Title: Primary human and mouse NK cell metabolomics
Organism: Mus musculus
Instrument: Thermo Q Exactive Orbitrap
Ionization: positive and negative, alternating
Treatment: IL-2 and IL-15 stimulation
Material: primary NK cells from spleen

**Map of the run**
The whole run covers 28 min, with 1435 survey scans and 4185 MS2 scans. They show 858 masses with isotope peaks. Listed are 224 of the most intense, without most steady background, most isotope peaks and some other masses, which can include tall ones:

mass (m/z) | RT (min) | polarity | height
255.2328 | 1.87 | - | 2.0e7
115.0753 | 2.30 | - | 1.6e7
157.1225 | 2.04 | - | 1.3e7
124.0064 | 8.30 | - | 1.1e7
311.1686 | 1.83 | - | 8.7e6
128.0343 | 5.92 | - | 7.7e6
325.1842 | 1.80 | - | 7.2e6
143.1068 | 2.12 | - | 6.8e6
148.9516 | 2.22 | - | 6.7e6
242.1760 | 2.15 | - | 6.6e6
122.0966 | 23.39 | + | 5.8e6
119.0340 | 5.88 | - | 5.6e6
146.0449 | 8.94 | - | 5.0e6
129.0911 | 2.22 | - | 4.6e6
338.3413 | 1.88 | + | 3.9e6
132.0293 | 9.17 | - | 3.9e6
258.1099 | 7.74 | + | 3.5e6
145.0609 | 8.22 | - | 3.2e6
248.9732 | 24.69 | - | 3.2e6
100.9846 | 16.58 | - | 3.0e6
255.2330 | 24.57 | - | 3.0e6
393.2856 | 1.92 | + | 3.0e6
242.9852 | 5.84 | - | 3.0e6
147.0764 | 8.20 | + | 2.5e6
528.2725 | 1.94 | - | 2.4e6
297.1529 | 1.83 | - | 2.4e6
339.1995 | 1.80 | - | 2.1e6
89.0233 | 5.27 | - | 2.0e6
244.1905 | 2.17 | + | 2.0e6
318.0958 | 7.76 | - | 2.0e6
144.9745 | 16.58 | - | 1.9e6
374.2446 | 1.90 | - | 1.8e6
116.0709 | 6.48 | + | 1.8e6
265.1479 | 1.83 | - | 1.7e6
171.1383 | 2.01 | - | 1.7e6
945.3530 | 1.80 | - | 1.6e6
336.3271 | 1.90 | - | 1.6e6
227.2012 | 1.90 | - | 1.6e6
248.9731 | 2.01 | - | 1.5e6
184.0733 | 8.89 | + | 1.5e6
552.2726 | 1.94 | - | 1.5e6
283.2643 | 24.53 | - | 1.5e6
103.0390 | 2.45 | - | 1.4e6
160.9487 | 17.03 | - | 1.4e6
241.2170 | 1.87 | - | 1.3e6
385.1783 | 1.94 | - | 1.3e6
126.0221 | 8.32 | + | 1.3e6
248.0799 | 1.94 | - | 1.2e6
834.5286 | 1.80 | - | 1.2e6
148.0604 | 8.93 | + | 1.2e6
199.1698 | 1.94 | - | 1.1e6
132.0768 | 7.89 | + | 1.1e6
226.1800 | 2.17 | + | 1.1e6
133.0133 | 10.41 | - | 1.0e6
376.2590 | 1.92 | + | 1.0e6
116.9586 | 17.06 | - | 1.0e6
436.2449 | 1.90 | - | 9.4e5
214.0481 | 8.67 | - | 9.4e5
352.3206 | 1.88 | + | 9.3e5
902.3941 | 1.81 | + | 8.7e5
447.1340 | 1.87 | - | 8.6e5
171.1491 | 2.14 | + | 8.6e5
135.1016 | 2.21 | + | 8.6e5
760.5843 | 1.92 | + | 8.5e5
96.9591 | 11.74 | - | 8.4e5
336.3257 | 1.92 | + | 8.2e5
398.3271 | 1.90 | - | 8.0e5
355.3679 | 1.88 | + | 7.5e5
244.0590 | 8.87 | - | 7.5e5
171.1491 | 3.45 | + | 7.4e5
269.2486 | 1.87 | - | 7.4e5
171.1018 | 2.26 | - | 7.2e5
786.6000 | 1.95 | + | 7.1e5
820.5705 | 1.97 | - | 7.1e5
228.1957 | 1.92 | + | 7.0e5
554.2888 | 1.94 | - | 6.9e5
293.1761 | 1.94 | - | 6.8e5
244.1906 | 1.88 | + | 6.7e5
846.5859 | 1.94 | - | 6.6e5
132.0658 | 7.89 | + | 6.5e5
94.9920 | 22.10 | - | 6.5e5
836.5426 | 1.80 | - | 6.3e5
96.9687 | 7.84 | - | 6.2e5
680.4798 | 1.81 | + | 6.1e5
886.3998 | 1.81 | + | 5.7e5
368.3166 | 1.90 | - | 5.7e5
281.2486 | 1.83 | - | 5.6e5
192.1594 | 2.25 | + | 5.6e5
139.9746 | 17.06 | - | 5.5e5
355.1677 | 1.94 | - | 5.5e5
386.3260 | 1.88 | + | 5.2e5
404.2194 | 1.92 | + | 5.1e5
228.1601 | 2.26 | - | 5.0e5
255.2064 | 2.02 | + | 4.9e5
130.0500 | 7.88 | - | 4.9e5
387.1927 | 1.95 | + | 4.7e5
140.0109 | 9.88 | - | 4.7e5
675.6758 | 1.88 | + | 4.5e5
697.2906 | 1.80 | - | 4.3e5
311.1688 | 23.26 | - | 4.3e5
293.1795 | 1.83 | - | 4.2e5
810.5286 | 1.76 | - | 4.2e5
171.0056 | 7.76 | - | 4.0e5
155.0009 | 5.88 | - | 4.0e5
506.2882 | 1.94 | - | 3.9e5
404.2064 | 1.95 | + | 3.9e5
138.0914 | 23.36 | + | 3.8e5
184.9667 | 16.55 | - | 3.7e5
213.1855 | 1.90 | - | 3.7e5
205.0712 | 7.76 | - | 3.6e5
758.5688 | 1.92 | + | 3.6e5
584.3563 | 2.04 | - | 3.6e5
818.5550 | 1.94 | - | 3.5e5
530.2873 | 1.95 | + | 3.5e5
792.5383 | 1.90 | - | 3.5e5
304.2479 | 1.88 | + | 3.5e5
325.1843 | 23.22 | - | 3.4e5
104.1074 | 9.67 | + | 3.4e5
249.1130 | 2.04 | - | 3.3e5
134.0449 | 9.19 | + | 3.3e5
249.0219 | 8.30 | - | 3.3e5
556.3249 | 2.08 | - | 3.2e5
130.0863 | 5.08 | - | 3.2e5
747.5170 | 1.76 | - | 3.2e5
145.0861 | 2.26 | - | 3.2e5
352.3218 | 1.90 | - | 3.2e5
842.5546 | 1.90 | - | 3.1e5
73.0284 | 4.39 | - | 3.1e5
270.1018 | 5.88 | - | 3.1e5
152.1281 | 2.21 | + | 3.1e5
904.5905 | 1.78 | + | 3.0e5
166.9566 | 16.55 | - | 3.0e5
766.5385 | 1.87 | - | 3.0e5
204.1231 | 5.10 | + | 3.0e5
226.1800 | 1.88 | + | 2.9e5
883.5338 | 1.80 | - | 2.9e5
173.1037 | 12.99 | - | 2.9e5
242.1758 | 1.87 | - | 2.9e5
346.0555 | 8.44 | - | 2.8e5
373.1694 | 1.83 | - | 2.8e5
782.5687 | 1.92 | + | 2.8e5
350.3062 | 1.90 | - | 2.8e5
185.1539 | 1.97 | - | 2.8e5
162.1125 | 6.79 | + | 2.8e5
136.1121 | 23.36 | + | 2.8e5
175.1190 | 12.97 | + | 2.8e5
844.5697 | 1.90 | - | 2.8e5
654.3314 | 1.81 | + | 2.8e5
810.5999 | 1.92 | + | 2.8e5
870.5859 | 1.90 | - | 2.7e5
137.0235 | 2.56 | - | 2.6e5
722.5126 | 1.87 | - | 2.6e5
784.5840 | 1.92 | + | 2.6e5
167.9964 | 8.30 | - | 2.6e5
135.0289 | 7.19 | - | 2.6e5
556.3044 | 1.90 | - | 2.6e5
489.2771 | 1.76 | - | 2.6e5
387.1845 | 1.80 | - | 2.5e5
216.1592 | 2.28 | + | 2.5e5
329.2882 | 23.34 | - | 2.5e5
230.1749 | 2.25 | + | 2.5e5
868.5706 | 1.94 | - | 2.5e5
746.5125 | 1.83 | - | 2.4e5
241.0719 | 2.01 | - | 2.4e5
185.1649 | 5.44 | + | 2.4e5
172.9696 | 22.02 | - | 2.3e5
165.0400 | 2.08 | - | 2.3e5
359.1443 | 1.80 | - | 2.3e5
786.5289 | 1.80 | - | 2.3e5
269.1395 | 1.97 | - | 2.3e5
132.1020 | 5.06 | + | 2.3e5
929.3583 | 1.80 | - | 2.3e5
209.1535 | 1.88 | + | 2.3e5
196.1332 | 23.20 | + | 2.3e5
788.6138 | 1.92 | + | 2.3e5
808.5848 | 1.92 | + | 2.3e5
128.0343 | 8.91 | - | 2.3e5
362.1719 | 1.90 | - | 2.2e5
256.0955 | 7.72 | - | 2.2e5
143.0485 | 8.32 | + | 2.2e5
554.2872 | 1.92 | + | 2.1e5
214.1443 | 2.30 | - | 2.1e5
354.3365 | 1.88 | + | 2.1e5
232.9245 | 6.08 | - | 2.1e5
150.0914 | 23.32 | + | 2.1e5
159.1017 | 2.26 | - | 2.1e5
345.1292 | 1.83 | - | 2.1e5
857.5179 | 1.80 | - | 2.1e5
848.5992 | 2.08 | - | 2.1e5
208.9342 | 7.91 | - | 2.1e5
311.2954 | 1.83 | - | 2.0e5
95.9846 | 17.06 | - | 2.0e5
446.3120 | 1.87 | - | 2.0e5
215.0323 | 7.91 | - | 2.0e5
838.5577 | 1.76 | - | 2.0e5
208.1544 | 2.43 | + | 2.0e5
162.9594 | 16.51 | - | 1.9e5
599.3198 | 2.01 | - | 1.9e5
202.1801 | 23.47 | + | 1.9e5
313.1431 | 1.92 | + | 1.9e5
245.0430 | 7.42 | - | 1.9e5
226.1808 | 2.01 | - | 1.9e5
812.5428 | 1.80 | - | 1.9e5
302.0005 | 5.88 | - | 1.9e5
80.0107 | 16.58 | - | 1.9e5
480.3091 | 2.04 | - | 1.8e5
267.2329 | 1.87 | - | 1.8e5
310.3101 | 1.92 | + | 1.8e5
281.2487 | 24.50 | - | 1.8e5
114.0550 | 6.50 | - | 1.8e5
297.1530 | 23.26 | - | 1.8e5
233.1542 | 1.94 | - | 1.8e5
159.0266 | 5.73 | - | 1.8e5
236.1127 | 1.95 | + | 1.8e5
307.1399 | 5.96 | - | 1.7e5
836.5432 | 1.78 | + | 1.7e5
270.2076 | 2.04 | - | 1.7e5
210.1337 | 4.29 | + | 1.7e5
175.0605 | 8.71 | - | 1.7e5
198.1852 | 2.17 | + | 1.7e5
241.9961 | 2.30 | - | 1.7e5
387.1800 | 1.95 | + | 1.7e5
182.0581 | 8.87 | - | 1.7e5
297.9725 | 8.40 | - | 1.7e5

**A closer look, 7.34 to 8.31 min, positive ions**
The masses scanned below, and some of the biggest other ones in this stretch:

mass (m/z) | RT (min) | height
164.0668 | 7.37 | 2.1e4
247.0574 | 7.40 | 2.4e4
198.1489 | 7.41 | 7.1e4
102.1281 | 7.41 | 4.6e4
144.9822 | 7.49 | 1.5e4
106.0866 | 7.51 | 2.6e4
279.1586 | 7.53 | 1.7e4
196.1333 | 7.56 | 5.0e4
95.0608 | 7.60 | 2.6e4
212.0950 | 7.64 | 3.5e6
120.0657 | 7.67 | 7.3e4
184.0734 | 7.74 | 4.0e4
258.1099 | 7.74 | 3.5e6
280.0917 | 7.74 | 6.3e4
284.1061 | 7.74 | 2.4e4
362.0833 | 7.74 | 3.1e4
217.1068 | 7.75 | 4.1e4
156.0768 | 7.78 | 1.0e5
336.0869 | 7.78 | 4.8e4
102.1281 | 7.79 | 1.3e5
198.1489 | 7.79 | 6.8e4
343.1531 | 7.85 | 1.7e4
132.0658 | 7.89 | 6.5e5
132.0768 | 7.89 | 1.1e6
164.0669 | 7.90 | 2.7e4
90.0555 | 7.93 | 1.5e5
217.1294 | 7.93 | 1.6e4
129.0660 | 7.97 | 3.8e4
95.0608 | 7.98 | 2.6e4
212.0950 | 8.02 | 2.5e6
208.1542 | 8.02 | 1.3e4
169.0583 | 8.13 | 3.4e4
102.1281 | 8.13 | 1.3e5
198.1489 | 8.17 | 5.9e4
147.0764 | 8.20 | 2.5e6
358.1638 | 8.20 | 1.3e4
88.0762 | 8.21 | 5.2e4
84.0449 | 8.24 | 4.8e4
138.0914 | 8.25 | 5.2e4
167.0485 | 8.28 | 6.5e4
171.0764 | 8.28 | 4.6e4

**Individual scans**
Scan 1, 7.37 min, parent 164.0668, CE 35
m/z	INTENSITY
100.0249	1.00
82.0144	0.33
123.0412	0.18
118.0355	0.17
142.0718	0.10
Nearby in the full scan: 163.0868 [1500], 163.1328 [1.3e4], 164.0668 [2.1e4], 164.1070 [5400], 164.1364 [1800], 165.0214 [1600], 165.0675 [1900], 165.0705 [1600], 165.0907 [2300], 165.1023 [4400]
Likely magnesium adduct ion: MgC6H10N3O+. (p = 0.56)

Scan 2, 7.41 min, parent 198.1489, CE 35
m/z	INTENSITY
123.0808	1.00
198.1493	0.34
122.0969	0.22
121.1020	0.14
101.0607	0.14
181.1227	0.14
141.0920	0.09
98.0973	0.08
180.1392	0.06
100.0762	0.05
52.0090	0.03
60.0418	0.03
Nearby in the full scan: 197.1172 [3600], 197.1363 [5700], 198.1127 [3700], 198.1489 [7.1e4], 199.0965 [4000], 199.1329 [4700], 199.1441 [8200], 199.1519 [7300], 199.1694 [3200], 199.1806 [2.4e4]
Composition C11H20NO2+; not identified further. (p = 1.00).
Assigned peaks:
- m/z 198.1493 C11H20NO2+ (precursor)
- m/z 181.1227 C11H17O2+
- m/z 180.1392 C11H18NO+
- m/z 141.0920 C8H13O2+
- m/z 123.0808 C8H11O+
- m/z 122.0969 C8H12N+
- m/z 121.1020 C9H13+
- m/z 101.0607 C5H9O2+
- m/z 100.0762 C5H10NO+
- m/z 98.0973 C6H12N+

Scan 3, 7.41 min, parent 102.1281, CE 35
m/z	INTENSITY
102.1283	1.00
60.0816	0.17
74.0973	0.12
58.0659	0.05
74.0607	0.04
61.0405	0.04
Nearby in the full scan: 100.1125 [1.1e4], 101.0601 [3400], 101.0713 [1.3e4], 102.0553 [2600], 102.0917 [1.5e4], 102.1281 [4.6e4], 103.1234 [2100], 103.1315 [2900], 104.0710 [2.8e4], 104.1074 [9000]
Composition C6H16N+; not identified further. (p = 1.00). Class: Organonitrogen compounds.
Assigned peaks:
- m/z 102.1283 C6H16N+ (precursor)
- m/z 74.0973 C4H12N+
- m/z 60.0816 C3H10N+
- m/z 58.0659 C3H8N+

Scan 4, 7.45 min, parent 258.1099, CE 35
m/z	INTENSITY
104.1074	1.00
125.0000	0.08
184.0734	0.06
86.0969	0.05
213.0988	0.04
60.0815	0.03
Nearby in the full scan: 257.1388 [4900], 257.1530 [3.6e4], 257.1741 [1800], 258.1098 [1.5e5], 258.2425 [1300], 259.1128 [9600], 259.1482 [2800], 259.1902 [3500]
Putatively Glycero-3-phosphocholine (C8H21NO6P, [M]+): C[N+](C)(C)CCOP(=O)(O)OCC(O)CO.
Assigned peaks:
- m/z 184.0734 C5H15NO4P+
- m/z 125.0000 C2H6O4P+
- m/z 104.1074 C5H14NO+
- m/z 86.0969 C5H12N+
- m/z 60.0815 C3H10N+

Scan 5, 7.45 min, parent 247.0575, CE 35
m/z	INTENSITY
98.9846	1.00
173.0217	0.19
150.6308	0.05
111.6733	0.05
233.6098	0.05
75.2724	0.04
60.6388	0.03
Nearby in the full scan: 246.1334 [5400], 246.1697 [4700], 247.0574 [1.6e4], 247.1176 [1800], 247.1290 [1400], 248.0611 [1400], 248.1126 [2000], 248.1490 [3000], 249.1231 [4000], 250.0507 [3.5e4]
Likely glycero-3-phospho-(1'-glycerol), O=P(O)(OCC(O)CO)OCC(O)CO (C6H15O8P, [M+H]+). (p = 0.72).
Assigned peaks:
- m/z 173.0217 C3H10O6P+
- m/z 98.9846 H4O4P+
Possible structures for C6H15O8P [M+H]+ (probability):
- glycero-3-phospho-(1'-glycerol), O=P(O)(OCC(O)CO)OCC(O)CO: 0.72
- O=P(O)(OCC(O)CO)OC(CO)CO: 0.04
- none of these: 0.24

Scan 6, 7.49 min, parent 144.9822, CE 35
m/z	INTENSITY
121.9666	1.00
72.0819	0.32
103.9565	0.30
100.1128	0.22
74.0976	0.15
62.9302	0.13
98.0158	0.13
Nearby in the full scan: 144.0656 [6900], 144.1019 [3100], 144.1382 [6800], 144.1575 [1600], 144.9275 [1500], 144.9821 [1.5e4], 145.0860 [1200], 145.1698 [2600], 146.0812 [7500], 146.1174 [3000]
Not annotated.

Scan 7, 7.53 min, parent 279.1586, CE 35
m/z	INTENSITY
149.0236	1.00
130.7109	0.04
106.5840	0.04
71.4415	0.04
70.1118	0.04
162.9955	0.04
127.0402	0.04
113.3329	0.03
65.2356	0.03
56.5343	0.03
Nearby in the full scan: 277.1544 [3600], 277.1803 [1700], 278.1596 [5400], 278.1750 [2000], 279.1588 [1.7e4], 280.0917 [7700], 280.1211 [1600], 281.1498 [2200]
Ion C16H23O4+, likely [M+H]+ of C16H22O4; structure open. (p = 0.78). Class: Benzene and substituted derivatives.
Assigned peaks:
- m/z 149.0236 C8H5O3+

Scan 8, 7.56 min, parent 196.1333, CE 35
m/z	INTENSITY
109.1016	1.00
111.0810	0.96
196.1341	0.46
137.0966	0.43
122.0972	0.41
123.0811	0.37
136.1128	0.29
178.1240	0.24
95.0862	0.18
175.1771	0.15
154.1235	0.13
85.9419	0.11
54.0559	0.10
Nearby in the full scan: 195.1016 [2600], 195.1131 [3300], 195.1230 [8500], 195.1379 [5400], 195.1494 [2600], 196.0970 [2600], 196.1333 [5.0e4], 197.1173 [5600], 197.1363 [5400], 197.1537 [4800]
Composition C11H18NO2+; not identified further. (p = 0.98).
Assigned peaks:
- m/z 196.1341 C11H18NO2+ (precursor)
- m/z 178.1240 C11H16NO+
- m/z 154.1235 C9H16NO+
- m/z 137.0966 C9H13O+
- m/z 136.1128 C9H14N+
- m/z 123.0811 C8H11O+
- m/z 122.0972 C8H12N+
- m/z 111.0810 C7H11O+
- m/z 109.1016 C8H13+
- m/z 95.0862 C7H11+

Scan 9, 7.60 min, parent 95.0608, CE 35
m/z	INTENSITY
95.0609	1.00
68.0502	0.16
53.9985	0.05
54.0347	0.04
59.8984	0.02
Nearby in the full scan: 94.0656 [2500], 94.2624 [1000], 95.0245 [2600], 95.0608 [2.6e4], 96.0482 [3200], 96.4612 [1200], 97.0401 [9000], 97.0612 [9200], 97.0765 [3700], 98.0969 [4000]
Ion C5H7N2+, likely [M+H]+ of C5H6N2; structure open. (p = 0.90).
Assigned peaks:
- m/z 95.0609 C5H7N2+ (precursor)
- m/z 68.0502 C4H6N+
- m/z 54.0347 C3H4N+
Possible structures for C5H6N2 [M+H]+ (probability):
- 2-methylpyrazine, Cc1cnccn1: 0.31
- none of these: 0.69

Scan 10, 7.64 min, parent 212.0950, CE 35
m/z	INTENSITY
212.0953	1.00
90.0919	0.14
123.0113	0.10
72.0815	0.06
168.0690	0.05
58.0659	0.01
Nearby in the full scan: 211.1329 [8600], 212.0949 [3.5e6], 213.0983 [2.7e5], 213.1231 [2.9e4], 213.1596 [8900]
Composition C7H18NO4S+; not identified further. (p = 1.00). Class: Organic sulfonic acids and derivatives.
Assigned peaks:
- m/z 212.0953 C7H18NO4S+ (precursor)
- m/z 168.0690 C5H14NO3S+
- m/z 123.0113 C3H7O3S+
- m/z 90.0919 C4H12NO+
- m/z 72.0815 C4H10N+

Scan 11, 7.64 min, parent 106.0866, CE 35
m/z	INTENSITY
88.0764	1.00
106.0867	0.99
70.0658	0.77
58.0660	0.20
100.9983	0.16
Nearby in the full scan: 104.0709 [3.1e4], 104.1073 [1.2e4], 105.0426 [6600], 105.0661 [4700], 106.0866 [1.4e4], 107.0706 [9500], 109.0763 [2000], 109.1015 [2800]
C4H11NO2, seen as [M+H]+; assigned to Diethanolamine, OCCNCCO. (p = 0.90). Class: Organonitrogen compounds.
Assigned peaks:
- m/z 106.0867 C4H12NO2+ (precursor)
- m/z 88.0764 C4H10NO+
- m/z 70.0658 C4H8N+
- m/z 58.0660 C3H8N+
Possible structures for C4H11NO2 [M+H]+ (probability):
- Diethanolamine, OCCNCCO: 0.90
- none of these: 0.10

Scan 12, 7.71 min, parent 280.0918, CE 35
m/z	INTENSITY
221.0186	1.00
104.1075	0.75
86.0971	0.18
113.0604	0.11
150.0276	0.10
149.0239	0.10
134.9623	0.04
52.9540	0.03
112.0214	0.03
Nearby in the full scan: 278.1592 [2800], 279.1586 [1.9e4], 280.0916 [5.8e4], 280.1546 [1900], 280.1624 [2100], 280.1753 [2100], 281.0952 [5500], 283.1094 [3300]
Glycero-3-phosphocholine, C[N+](C)(C)CCOP(=O)([O-])OCC(O)CO or a close isomer (C8H20NO6P, [M+Na]+). (p = 0.97). Class: Glycerophospholipids.
Assigned peaks:
- m/z 221.0186 C5H11NaO6P+
- m/z 113.0604 C6H9O2+
- m/z 104.1075 C5H14NO+
- m/z 86.0971 C5H12N+
Possible structures for C8H20NO6P [M+Na]+ (probability):
- Glycero-3-phosphocholine, C[N+](C)(C)CCOP(=O)([O-])OCC(O)CO: 0.48
- none of these: 0.52

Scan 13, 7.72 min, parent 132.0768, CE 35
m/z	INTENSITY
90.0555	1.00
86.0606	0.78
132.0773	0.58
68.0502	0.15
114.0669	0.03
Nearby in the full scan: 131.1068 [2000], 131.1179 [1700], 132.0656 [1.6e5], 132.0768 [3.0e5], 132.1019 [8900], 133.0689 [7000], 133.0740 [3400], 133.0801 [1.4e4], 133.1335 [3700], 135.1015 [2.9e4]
Neutral formula C4H9N3O2 ([M+H]+); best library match Creatine, SMILES CN(CC(=O)O)C(=N)N. Stereochemistry is not determined.
Assigned peaks:
- m/z 132.0773 C4H10N3O2+ (precursor)
- m/z 114.0669 C4H8N3O+
- m/z 90.0555 C3H8NO2+

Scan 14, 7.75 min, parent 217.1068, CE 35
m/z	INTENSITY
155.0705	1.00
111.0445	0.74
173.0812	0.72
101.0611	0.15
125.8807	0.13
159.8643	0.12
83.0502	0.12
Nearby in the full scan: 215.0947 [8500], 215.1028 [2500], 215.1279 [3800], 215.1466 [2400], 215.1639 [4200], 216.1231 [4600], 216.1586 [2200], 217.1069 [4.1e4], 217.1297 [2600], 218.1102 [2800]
Tentatively Lactone G (AA-DEG), O=C1CCCCC(=O)OCCOCCO1 or a related isomer (C10H16O5, [M+H]+). (p = 0.60).
Assigned peaks:
- m/z 173.0812 C8H13O4+
- m/z 155.0705 C8H11O3+
- m/z 111.0445 C6H7O2+
- m/z 101.0611 C5H9O2+
- m/z 83.0502 C5H7O+
Possible structures for C10H16O5 [M+H]+ (probability):
- Lactone G (AA-DEG), O=C1CCCCC(=O)OCCOCCO1: 0.30
- none of these: 0.70

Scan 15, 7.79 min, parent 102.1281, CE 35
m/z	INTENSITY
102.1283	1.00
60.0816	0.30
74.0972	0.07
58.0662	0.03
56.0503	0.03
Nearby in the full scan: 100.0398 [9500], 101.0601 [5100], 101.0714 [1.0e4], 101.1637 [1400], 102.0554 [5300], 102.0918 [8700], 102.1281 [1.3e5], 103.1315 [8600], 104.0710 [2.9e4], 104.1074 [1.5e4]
Composition C6H16N+; not identified further. (p = 1.00). Class: Organonitrogen compounds.
Assigned peaks:
- m/z 102.1283 C6H16N+ (precursor)
- m/z 74.0972 C4H12N+
- m/z 60.0816 C3H10N+
- m/z 58.0662 C3H8N+

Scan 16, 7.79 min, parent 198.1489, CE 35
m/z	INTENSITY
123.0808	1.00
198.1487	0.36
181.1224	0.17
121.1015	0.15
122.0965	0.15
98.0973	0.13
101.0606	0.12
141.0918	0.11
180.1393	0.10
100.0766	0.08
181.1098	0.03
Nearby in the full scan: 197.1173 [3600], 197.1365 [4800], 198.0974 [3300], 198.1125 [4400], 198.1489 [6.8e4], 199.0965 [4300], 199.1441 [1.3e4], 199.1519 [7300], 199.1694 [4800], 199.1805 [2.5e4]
Composition C11H20NO2+; not identified further. (p = 1.00).
Assigned peaks:
- m/z 198.1487 C11H20NO2+ (precursor)
- m/z 181.1224 C11H17O2+
- m/z 180.1393 C11H18NO+
- m/z 141.0918 C8H13O2+
- m/z 123.0808 C8H11O+
- m/z 122.0965 C8H12N+
- m/z 121.1015 C9H13+
- m/z 101.0606 C5H9O2+
- m/z 100.0766 C5H10NO+
- m/z 98.0973 C6H12N+

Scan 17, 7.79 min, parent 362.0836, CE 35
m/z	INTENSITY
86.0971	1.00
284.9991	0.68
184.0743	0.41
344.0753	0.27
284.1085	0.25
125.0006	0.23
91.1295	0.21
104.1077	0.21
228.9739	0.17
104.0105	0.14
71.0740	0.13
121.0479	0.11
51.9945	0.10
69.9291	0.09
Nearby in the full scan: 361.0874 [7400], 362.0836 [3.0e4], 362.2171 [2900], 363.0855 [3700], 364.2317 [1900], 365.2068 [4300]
Losses from the precursor: H2O to 344.0753. Ranked ion formulas (unconfirmed): C12H16N3O10+ 0.67; C10H21NO11P+ 0.21. If right, neutral C12H15N3O10, [M+H]+. Assuming C12H16N3O10+: fragments: 344.0753 C12H14N3O9+, 284.9991 C9H5N2O9+, 125.0006 C4HN2O3+, 86.0971 C5H12N+.

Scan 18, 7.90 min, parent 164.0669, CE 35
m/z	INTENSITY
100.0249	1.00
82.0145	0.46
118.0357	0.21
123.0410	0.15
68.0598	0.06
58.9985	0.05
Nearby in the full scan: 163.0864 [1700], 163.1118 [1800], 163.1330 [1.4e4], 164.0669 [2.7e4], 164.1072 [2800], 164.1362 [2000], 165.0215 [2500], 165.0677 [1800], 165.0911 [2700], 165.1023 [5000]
Likely magnesium adduct ion: MgC6H10N3O+. (p = 0.56)

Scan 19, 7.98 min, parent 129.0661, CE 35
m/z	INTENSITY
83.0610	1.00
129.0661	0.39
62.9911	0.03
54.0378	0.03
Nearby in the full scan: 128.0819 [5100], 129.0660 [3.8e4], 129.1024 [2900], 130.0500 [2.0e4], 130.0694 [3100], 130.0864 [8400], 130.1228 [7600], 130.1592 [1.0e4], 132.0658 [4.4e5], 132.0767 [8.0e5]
Composition C5H9N2O2+; not identified further. (p = 0.98). Class: Carboxylic acids and derivatives.
Assigned peaks:
- m/z 129.0661 C5H9N2O2+ (precursor)
- m/z 83.0610 C4H7N2+

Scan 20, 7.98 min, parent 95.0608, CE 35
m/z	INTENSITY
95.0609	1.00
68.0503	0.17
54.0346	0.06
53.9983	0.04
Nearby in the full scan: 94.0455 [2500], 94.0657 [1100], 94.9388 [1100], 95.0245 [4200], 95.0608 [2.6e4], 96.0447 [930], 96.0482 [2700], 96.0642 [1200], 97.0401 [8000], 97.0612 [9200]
Composition C5H7N2+; not identified further. (p = 0.93).
Assigned peaks:
- m/z 95.0609 C5H7N2+ (precursor)
- m/z 68.0503 C4H6N+
- m/z 54.0346 C3H4N+

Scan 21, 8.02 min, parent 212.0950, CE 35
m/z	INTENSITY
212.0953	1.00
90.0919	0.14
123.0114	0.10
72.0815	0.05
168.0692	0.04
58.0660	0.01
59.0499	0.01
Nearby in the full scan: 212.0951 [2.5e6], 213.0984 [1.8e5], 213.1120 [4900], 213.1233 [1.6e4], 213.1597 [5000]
Composition C7H18NO4S+; not identified further. (p = 1.00).
Assigned peaks:
- m/z 212.0953 C7H18NO4S+ (precursor)
- m/z 168.0692 C5H14NO3S+
- m/z 123.0114 C3H7O3S+
- m/z 90.0919 C4H12NO+
- m/z 72.0815 C4H10N+

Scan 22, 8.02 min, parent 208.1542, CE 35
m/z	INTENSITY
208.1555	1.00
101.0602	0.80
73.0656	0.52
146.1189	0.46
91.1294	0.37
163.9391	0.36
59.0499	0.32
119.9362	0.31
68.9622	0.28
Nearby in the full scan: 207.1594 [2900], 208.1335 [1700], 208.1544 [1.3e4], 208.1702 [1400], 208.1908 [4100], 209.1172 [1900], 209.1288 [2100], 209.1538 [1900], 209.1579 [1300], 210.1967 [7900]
Best ion formula, uncertain: C9H22NO4+. (p = 0.65).
Assigned peaks:
- m/z 208.1555 C9H22NO4+ (precursor)
- m/z 101.0602 C5H9O2+
- m/z 73.0656 C4H9O+
- m/z 59.0499 C3H7O+

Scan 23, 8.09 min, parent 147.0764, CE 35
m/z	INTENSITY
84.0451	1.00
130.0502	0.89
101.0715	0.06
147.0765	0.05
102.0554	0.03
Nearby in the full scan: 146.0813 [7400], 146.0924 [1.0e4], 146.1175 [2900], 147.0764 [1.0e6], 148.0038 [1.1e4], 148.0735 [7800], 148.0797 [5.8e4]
Level 2: Glutamine | C5H10N2O3 | [M+H]+ | NC(=O)CCC(N)C(=O)O Isomers are not excluded. Class: Organic acids and derivatives / Carboxylic acids and derivatives.
Assigned peaks:
- m/z 147.0765 C5H11N2O3+ (precursor)
- m/z 130.0502 C5H8NO3+
- m/z 102.0554 C4H8NO2+
- m/z 101.0715 C4H9N2O+
- m/z 84.0451 C4H6NO+

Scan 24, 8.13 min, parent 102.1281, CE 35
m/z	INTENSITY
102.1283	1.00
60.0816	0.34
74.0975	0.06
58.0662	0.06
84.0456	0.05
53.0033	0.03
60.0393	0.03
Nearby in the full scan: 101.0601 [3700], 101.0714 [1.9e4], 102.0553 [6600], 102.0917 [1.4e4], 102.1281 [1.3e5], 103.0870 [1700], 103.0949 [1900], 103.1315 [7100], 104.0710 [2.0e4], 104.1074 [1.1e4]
Composition C6H16N+; not identified further. (p = 1.00).
Assigned peaks:
- m/z 102.1283 C6H16N+ (precursor)
- m/z 74.0975 C4H12N+
- m/z 60.0816 C3H10N+
- m/z 58.0662 C3H8N+

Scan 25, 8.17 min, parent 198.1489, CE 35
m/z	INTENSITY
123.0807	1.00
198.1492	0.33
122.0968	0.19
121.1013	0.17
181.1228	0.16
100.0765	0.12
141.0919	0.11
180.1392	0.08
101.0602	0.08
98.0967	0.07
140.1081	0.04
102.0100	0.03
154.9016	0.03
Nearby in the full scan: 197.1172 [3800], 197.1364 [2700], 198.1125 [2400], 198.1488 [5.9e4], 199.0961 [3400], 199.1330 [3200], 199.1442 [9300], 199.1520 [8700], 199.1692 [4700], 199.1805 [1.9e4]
Composition C11H20NO2+; not identified further. (p = 1.00).
Assigned peaks:
- m/z 198.1492 C11H20NO2+ (precursor)
- m/z 181.1228 C11H17O2+
- m/z 180.1392 C11H18NO+
- m/z 141.0919 C8H13O2+
- m/z 140.1081 C8H14NO+
- m/z 123.0807 C8H11O+
- m/z 122.0968 C8H12N+
- m/z 121.1013 C9H13+
- m/z 101.0602 C5H9O2+
- m/z 100.0765 C5H10NO+
- m/z 98.0967 C6H12N+

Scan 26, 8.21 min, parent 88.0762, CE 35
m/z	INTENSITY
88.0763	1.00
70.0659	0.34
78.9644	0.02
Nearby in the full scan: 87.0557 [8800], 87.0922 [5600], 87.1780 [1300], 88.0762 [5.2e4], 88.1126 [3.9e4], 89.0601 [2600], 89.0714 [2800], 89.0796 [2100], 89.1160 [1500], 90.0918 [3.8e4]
Best ion formula, uncertain: C4H10NO+. This scan alone may not settle the call. (p = 0.89).
Assigned peaks:
- m/z 88.0763 C4H10NO+ (precursor)
- m/z 70.0659 C4H8N+
Possible structures for C4H9NO [M+H]+ (probability):
- 3-methylazetidin-2-ol, CC1CNC1O: 0.08
- 3-aminobut-3-en-2-ol, C=C(N)C(C)O: 0.07
- 2-(1-Aziridinyl)ethanol, OCCN1CC1: 0.05
- 2-aminobut-3-en-2-ol, C=CC(C)(N)O: 0.04
- none of these: 0.76

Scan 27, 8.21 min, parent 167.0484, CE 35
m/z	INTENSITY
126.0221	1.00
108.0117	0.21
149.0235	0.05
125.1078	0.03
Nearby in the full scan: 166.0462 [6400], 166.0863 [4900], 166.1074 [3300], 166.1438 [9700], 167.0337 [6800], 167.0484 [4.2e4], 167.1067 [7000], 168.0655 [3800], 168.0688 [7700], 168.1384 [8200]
Composition C4H11N2O3S+; not identified further. (p = 0.98). Class: Organic sulfonic acids and derivatives.
Assigned peaks:
- m/z 126.0221 C2H8NO3S+
- m/z 108.0117 C2H6NO2S+

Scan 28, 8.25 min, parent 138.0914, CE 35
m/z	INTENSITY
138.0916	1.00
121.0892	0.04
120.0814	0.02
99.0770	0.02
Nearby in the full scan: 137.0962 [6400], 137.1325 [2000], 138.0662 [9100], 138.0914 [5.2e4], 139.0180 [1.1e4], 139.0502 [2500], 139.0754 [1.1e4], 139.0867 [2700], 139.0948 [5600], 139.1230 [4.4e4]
Composition C8H12NO+; not identified further. (p = 0.97).
Assigned peaks:
- m/z 138.0916 C8H12NO+ (precursor)
- m/z 120.0814 C8H10N+
Possible structures for C8H11NO [M+H]+ (probability):
- 7-nitrosoocta-1,4,6-triene, C=CCC=CC=C(C)N=O: 0.08
- N,N-Dimethylaniline N-oxide, C[N+](C)([O-])c1ccccc1: 0.04
- N-methyl-N-(2-methylphenyl)hydroxylamine, Cc1ccccc1N(C)O: 0.04
- none of these: 0.84

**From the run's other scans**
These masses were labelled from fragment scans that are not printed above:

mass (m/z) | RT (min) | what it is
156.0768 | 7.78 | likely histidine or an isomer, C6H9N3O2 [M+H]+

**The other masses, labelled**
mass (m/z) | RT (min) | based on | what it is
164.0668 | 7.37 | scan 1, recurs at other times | probably a magnesium adduct ion (perhaps background, or a peak's tail)
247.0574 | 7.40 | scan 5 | likely glycero-3-phospho-(1'-glycerol), C6H15O8P [M+H]+
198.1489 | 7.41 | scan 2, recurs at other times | C11H20NO2+ (perhaps background, or a peak's tail)
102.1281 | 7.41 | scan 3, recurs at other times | C6H16N+ (perhaps background, or a peak's tail)
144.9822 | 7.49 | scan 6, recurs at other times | no label (perhaps background, or a peak's tail)
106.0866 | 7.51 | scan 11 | Diethanolamine, C4H11NO2 [M+H]+, usually a lab contaminant
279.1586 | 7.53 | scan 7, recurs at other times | probably C16H22O4 [M+H]+ (perhaps background, or a peak's tail)
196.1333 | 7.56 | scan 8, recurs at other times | C11H18NO2+ (perhaps background, or a peak's tail)
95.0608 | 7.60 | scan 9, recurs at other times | probably C5H6N2 [M+H]+ (perhaps background, or a peak's tail)
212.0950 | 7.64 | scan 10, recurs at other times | C7H18NO4S+ (perhaps background, or a peak's tail)
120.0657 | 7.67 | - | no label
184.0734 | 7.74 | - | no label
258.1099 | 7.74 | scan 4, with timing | putatively Glycero-3-phosphocholine, C8H21NO6P [M]+, though it may just be [M+H]+ of the molecule that gives 280.0917 (Glycero-3-phosphocholine or an isomer)
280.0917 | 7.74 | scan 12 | Glycero-3-phosphocholine or an isomer, C8H20NO6P [M+Na]+
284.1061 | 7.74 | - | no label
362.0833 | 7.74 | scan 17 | no label
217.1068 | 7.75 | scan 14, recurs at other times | tentatively Lactone G (AA-DEG) or an isomer, C10H16O5 [M+H]+, usually a lab contaminant (perhaps background, or a peak's tail)
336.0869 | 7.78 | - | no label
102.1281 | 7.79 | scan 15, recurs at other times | C6H16N+ (perhaps background, or a peak's tail)
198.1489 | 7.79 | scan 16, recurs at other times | C11H20NO2+ (perhaps background, or a peak's tail)
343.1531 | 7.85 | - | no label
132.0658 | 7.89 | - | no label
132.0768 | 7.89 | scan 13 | putatively Creatine, C4H9N3O2 [M+H]+
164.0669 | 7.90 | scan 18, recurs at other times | probably a magnesium adduct ion (perhaps background, or a peak's tail)
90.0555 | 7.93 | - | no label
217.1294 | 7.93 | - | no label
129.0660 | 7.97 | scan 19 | C5H9N2O2+
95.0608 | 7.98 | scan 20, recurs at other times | C5H7N2+ (perhaps background, or a peak's tail)
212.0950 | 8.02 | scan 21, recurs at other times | C7H18NO4S+ (perhaps background, or a peak's tail)
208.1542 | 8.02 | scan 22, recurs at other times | tentatively C9H22NO4+ (perhaps background, or a peak's tail)
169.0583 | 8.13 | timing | probably [M+Na]+ of the molecule that gives 147.0764 (putatively Glutamine)
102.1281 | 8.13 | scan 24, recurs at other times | C6H16N+ (perhaps background, or a peak's tail)
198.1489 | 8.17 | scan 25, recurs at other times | C11H20NO2+ (perhaps background, or a peak's tail)
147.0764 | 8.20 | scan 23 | putatively Glutamine, C5H10N2O3 [M+H]+
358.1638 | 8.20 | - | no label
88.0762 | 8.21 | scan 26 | tentatively C4H10NO+
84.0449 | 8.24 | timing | probably an in-source fragment of the molecule that gives 147.0764 (putatively Glutamine)
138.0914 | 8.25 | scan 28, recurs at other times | C8H12NO+ (perhaps background, or a peak's tail)
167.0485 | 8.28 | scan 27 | C4H11N2O3S+
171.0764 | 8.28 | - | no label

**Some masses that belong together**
- At 8.20 min, 3 masses probably come from one molecule, putatively Glutamine (C5H10N2O3): 147.0764 [M+H]+, 169.0583 [M+Na]+ and 84.0449 fragment.